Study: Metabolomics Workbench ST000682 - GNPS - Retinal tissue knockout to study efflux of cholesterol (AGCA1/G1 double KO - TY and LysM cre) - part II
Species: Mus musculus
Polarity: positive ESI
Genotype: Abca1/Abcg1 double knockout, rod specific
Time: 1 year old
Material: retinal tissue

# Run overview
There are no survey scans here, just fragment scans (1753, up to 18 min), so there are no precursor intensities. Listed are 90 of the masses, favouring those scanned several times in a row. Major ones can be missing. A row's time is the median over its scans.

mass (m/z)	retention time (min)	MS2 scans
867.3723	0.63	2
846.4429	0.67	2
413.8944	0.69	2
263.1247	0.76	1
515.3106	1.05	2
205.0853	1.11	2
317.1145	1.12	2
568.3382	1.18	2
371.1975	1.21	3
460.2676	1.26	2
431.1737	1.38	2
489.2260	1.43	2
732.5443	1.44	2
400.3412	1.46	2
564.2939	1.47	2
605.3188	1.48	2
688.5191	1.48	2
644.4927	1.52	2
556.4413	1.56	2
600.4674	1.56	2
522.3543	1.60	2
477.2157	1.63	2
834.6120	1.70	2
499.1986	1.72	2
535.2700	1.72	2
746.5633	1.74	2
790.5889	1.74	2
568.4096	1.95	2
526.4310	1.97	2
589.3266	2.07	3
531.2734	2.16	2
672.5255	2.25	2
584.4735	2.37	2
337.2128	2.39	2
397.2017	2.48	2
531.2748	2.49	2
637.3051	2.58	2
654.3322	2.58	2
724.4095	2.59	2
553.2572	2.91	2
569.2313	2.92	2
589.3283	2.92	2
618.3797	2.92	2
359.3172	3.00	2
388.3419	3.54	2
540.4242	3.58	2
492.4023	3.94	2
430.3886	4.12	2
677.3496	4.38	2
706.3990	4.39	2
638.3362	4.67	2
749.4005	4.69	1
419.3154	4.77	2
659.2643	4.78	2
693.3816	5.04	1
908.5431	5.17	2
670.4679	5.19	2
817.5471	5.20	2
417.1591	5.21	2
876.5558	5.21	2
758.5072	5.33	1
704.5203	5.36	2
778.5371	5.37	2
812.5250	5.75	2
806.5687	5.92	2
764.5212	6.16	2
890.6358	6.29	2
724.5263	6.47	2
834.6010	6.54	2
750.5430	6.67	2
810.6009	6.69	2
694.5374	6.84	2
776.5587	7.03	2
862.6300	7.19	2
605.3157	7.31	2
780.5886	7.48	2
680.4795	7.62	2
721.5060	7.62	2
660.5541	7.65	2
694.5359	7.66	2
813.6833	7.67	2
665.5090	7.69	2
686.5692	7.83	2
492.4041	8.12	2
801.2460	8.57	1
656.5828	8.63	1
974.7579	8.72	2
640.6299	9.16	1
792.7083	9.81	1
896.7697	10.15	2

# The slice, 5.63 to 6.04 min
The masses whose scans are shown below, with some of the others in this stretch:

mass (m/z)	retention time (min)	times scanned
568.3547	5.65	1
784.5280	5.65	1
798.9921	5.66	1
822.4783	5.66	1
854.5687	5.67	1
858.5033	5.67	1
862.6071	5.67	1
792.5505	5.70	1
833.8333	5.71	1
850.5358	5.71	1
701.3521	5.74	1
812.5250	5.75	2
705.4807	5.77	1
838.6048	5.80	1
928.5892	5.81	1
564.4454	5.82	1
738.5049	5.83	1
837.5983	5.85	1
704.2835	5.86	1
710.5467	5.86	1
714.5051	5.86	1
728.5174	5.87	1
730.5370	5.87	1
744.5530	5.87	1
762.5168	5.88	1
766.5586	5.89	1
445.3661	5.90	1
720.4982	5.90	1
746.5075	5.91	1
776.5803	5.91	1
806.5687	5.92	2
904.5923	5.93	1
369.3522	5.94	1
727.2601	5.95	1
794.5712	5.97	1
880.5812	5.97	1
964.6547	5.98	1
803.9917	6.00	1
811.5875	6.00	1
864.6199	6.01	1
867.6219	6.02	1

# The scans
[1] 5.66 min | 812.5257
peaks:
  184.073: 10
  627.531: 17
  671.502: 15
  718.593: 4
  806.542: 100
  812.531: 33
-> Ion formula probably C47H75NO8P+. This scan alone may not settle the call. Much of the strong signal is not assigned to this ion.

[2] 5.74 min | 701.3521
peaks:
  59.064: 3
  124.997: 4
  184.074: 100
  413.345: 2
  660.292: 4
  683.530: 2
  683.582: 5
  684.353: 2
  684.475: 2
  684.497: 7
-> Ranked ion formulas (unconfirmed): C37H51F2N4O5S+, score 0.19.

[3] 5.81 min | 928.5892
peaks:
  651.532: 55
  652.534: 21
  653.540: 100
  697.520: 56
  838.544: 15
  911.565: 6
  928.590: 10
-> The ion is C49H87NO13P+. Estimated probability 0.92. Likely class: Glycerophospholipids.
Peaks:
m/z 911.565 C49H84O13P+ (NH3 lost)
m/z 928.590 C49H87NO13P+ (precursor)

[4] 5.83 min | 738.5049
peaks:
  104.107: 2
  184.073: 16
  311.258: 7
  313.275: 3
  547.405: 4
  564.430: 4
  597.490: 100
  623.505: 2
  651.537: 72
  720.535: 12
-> The ion is C41H73NO8P+. Estimated probability 0.92.
Peaks:
m/z 184.073 C5H15NO4P+
m/z 311.258 C19H35O3+
m/z 597.490 C39H65O4+ (C2H8NO4P lost)

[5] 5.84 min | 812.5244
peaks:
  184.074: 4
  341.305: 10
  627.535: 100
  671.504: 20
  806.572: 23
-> Ion formula probably C47H75NO8P+. This scan alone may not settle the call. Estimated probability 0.61.
Peaks:
m/z 341.305 C21H41O3+
m/z 627.535 C41H71O4+ (C6H4NO4P lost)
m/z 671.504 C45H67O4+ (C2H8NO4P lost)

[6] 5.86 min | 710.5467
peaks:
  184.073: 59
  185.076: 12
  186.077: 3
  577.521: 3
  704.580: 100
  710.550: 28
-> Ion formula probably C39H78NNaO6P+. Another ion of the same compound would help confirm this. Much of the strong signal is not assigned to this ion.

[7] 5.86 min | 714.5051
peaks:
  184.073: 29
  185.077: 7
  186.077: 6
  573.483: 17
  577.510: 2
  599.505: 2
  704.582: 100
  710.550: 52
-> Ion formula probably C39H73NO8P+. Much of the strong signal is not assigned to this ion.

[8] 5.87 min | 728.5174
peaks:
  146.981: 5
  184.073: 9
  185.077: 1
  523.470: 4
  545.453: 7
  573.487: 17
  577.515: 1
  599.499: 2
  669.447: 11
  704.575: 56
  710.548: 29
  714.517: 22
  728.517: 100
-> Ion formula probably C40H75NO8P+. This scan alone may not settle the call.

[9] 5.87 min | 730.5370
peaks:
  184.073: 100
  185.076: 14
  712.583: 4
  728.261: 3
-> Level 3: PC 32:2 | C40H76NO8P | [M+H]+.
Peaks:
m/z 184.073 C5H15NO4P+

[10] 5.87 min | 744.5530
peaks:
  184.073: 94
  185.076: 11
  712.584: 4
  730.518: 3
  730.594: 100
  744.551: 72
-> The ion is C41H79NO8P+.

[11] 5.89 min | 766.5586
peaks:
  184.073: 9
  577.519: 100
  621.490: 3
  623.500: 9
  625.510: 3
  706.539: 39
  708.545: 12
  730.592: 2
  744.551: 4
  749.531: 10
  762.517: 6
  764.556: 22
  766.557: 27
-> Ion formula probably C40H81NO10P+. Estimated probability 0.81. Likely class: Glycerophospholipids.
Peaks:
m/z 184.073 C5H15NO4P+
m/z 577.519 C37H69O4+
m/z 623.500 C34H72O7P+ (C6H9NO3 lost)
m/z 706.539 C38H77NO8P+ (C2H4O2 lost)
m/z 749.531 C40H78O10P+ (NH3 lost)
m/z 766.557 C40H81NO10P+ (precursor)

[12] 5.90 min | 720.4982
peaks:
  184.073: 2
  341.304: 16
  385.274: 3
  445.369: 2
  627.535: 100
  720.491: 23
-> Ion formula probably C41H71NO7P+. Another ion of the same compound would help confirm this. Estimated probability 0.64.
Peaks:
m/z 341.304 C21H41O3+
m/z 627.535 C41H71O4+ (NO3P lost)
m/z 720.491 C41H71NO7P+ (precursor)

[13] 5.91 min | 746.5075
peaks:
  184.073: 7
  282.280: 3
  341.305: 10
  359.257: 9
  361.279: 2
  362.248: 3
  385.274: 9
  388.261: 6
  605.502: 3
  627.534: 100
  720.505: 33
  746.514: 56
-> Ion formula probably C43H73NO7P+. This scan alone may not settle the call. Estimated probability 0.72.
Peaks:
m/z 184.073 C5H15NO4P+
m/z 341.305 C21H41O3+
m/z 359.257 C23H35O3+
m/z 385.274 C25H37O3+
m/z 388.261 C20H39NO4P+
m/z 627.534 C41H71O4+ (C2H2NO3P lost)
m/z 720.505 C42H73O7P+•
m/z 746.514 C43H73NO7P+ (precursor)

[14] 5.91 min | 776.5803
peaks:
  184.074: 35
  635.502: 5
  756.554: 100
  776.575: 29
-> Ion formula probably C42H83NO9P+. This scan alone may not settle the call.

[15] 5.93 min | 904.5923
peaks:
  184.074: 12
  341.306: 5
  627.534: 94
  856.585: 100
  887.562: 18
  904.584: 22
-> Level 3: PI 38:4 | C47H83O13P | [M+NH4]+. Only the total of carbons and double bonds is known.
Peaks:
m/z 341.306 C21H41O3+
m/z 627.534 C41H71O4+
m/z 887.562 C47H84O13P+ (NH3 lost)
m/z 904.584 C47H87NO13P+ (precursor)

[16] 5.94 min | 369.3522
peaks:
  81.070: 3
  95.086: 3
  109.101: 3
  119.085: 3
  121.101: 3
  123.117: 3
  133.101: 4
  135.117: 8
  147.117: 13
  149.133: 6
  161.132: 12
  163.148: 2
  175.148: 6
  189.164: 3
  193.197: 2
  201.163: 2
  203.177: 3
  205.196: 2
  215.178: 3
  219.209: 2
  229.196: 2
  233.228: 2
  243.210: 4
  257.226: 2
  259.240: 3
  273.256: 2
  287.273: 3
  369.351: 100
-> The ion is C27H45+. Estimated probability 1.00. Likely class: Steroids and steroid derivatives.
Peaks:
m/z 81.070 C6H9+
m/z 95.086 C7H11+
m/z 109.101 C8H13+
m/z 119.085 C9H11+
m/z 121.101 C9H13+
m/z 123.117 C9H15+
m/z 133.101 C10H13+
m/z 135.117 C10H15+
m/z 147.117 C11H15+
m/z 149.133 C11H17+
m/z 161.132 C12H17+
m/z 163.148 C12H19+
m/z 175.148 C13H19+ (C14H26 lost)
m/z 189.164 C14H21+ (C13H24 lost)
m/z 201.163 C15H21+ (C12H24 lost)
m/z 205.196 C15H25+ (C12H20 lost)
m/z 229.196 C17H25+ (C10H20 lost)
m/z 233.228 C17H29+ (C10H16 lost)
m/z 243.210 C18H27+ (C9H18 lost)
m/z 257.226 C19H29+ (C8H16 lost)
m/z 273.256 C20H33+ (C7H12 lost)
m/z 287.273 C21H35+ (C6H10 lost)
m/z 369.351 C27H45+ (precursor)

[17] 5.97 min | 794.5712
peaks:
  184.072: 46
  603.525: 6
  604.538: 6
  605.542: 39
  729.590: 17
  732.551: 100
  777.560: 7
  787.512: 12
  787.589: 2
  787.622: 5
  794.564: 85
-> The ion is C45H81NO8P+.

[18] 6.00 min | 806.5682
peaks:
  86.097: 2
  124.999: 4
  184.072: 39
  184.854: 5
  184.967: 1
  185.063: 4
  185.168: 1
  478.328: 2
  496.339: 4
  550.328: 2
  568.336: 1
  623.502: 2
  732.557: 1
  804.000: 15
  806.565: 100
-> PC 38:6, C46H80NO8P, [M+H]+; phosphatidylcholine by its class-specific fragments.
Peaks:
m/z 86.097 C5H12N+
m/z 124.999 C2H6O4P+
m/z 184.072 C5H15NO4P+
m/z 478.328 C24H49NO6P+
m/z 496.339 C24H51NO7P+
m/z 550.328 C30H49NO6P+
m/z 806.565 C46H81NO8P+ (precursor)

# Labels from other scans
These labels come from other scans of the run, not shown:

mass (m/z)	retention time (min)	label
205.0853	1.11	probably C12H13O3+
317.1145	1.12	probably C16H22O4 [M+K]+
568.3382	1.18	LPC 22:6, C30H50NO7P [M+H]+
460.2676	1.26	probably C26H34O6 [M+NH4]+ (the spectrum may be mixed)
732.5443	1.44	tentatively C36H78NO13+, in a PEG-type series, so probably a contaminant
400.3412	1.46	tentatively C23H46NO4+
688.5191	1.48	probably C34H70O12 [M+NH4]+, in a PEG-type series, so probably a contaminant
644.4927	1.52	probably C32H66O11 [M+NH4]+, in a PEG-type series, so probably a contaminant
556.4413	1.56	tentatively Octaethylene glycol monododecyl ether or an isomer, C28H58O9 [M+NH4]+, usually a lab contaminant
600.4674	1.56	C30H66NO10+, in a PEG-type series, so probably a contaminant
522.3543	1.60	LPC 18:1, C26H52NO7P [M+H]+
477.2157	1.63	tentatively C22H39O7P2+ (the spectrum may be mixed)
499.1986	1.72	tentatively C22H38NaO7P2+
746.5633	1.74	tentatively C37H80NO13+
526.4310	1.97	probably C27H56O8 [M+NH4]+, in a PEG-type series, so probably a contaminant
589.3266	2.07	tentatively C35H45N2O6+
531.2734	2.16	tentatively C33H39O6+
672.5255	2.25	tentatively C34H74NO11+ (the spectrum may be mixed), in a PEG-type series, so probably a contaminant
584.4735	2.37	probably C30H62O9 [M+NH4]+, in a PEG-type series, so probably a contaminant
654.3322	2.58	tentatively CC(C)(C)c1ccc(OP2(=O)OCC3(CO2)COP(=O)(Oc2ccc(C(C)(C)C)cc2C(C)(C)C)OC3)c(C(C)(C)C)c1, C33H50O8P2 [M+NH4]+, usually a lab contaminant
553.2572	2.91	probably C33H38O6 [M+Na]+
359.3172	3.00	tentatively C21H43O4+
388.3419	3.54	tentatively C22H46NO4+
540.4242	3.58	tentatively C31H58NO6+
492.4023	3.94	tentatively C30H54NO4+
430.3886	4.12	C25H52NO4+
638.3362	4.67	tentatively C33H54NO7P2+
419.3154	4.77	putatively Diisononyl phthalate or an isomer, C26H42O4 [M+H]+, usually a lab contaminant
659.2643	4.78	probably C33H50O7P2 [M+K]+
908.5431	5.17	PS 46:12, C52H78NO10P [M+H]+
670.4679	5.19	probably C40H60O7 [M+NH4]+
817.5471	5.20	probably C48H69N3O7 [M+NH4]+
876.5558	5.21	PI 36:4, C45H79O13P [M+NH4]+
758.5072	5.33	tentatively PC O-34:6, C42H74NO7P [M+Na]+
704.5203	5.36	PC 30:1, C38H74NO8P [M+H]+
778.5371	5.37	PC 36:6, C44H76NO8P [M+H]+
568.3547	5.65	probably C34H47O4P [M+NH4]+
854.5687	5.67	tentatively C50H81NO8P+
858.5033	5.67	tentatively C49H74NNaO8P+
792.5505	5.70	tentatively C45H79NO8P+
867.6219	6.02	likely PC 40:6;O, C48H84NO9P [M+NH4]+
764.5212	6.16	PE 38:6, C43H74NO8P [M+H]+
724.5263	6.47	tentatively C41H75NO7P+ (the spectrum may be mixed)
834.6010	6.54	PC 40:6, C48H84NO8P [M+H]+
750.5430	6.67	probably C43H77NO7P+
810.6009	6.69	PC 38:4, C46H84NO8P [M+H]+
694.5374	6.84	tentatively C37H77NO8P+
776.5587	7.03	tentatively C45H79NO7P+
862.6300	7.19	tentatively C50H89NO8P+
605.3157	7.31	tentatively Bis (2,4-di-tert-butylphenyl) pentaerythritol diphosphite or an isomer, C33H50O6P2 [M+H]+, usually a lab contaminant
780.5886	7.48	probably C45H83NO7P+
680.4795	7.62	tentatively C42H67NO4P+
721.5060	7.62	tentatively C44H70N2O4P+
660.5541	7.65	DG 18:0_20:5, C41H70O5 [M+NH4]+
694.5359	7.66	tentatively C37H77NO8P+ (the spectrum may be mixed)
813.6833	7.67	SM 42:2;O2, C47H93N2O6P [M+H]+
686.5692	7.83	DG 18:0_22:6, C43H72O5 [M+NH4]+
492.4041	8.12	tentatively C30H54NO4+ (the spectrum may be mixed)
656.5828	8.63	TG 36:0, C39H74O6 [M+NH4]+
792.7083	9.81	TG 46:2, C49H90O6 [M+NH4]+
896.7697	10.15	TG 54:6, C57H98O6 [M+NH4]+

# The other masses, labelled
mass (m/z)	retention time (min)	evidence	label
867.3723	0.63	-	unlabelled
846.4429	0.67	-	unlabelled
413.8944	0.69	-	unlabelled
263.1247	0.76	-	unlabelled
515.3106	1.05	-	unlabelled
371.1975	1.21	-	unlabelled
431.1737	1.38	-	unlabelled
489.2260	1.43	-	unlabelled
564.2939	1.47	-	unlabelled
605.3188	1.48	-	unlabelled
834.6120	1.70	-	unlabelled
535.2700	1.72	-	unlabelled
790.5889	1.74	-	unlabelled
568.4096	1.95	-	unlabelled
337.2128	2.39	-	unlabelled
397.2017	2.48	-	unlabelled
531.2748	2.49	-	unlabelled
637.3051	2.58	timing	probably [M+H]+ of the molecule that gives 654.3322 (C33H50O8P2), usually a lab contaminant
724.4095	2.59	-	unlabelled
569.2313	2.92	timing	probably [M+K]+ of the molecule that gives 553.2572 (C33H38O6)
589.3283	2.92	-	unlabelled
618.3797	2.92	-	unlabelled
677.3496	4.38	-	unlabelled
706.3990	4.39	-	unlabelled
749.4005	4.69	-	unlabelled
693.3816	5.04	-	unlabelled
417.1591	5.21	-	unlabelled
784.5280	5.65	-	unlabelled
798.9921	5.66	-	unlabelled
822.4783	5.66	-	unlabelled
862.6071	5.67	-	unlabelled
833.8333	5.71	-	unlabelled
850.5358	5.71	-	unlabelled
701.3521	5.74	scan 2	unlabelled
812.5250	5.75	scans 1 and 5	tentatively C47H75NO8P+ (the spectrum may be mixed)
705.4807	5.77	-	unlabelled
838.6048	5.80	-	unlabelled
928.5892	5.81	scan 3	C49H87NO13P+
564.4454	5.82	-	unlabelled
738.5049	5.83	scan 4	C41H73NO8P+
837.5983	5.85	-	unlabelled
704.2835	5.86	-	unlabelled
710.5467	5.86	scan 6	tentatively C39H78NNaO6P+ (the spectrum may be mixed)
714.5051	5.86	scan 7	tentatively C39H73NO8P+ (the spectrum may be mixed)
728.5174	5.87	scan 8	tentatively C40H75NO8P+
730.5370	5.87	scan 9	PC 32:2, C40H76NO8P [M+H]+
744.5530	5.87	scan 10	probably C41H79NO8P+
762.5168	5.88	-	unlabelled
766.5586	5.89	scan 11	tentatively C40H81NO10P+
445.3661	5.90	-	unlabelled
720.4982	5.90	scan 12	tentatively C41H71NO7P+
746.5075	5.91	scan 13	tentatively C43H73NO7P+
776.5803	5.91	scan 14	tentatively C42H83NO9P+
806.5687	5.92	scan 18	PC 38:6, C46H80NO8P [M+H]+
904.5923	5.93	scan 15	PI 38:4, C47H83O13P [M+NH4]+
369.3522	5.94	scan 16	C27H45+
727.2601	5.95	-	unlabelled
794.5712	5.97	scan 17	probably C45H81NO8P+
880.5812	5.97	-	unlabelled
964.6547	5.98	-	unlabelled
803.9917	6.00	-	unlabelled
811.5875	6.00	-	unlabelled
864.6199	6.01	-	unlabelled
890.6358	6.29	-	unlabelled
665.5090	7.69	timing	probably [M+Na]+ of the molecule that gives 660.5541 (DG 18:0_20:5)
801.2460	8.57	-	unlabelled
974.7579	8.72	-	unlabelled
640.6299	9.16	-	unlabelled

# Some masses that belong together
- At 2.58 min, 2 masses probably come from one molecule, tentatively CC(C)(C)c1ccc(OP2(=O)OCC3(CO2)COP(=O)(Oc2ccc(C(C)(C)C)cc2C(C)(C)C)OC3)c(C(C)(C)C)c1 (C33H50O8P2), usually a lab contaminant: 654.3322 [M+NH4]+ and 637.3051 [M+H]+.
- At 2.91 min, 2 masses probably come from one molecule, C33H38O6: 553.2572 [M+Na]+ and 569.2313 [M+K]+.
- At 7.65 min, 2 masses probably come from one molecule, DG 18:0_20:5 (C41H70O5): 660.5541 [M+NH4]+ and 665.5090 [M+Na]+.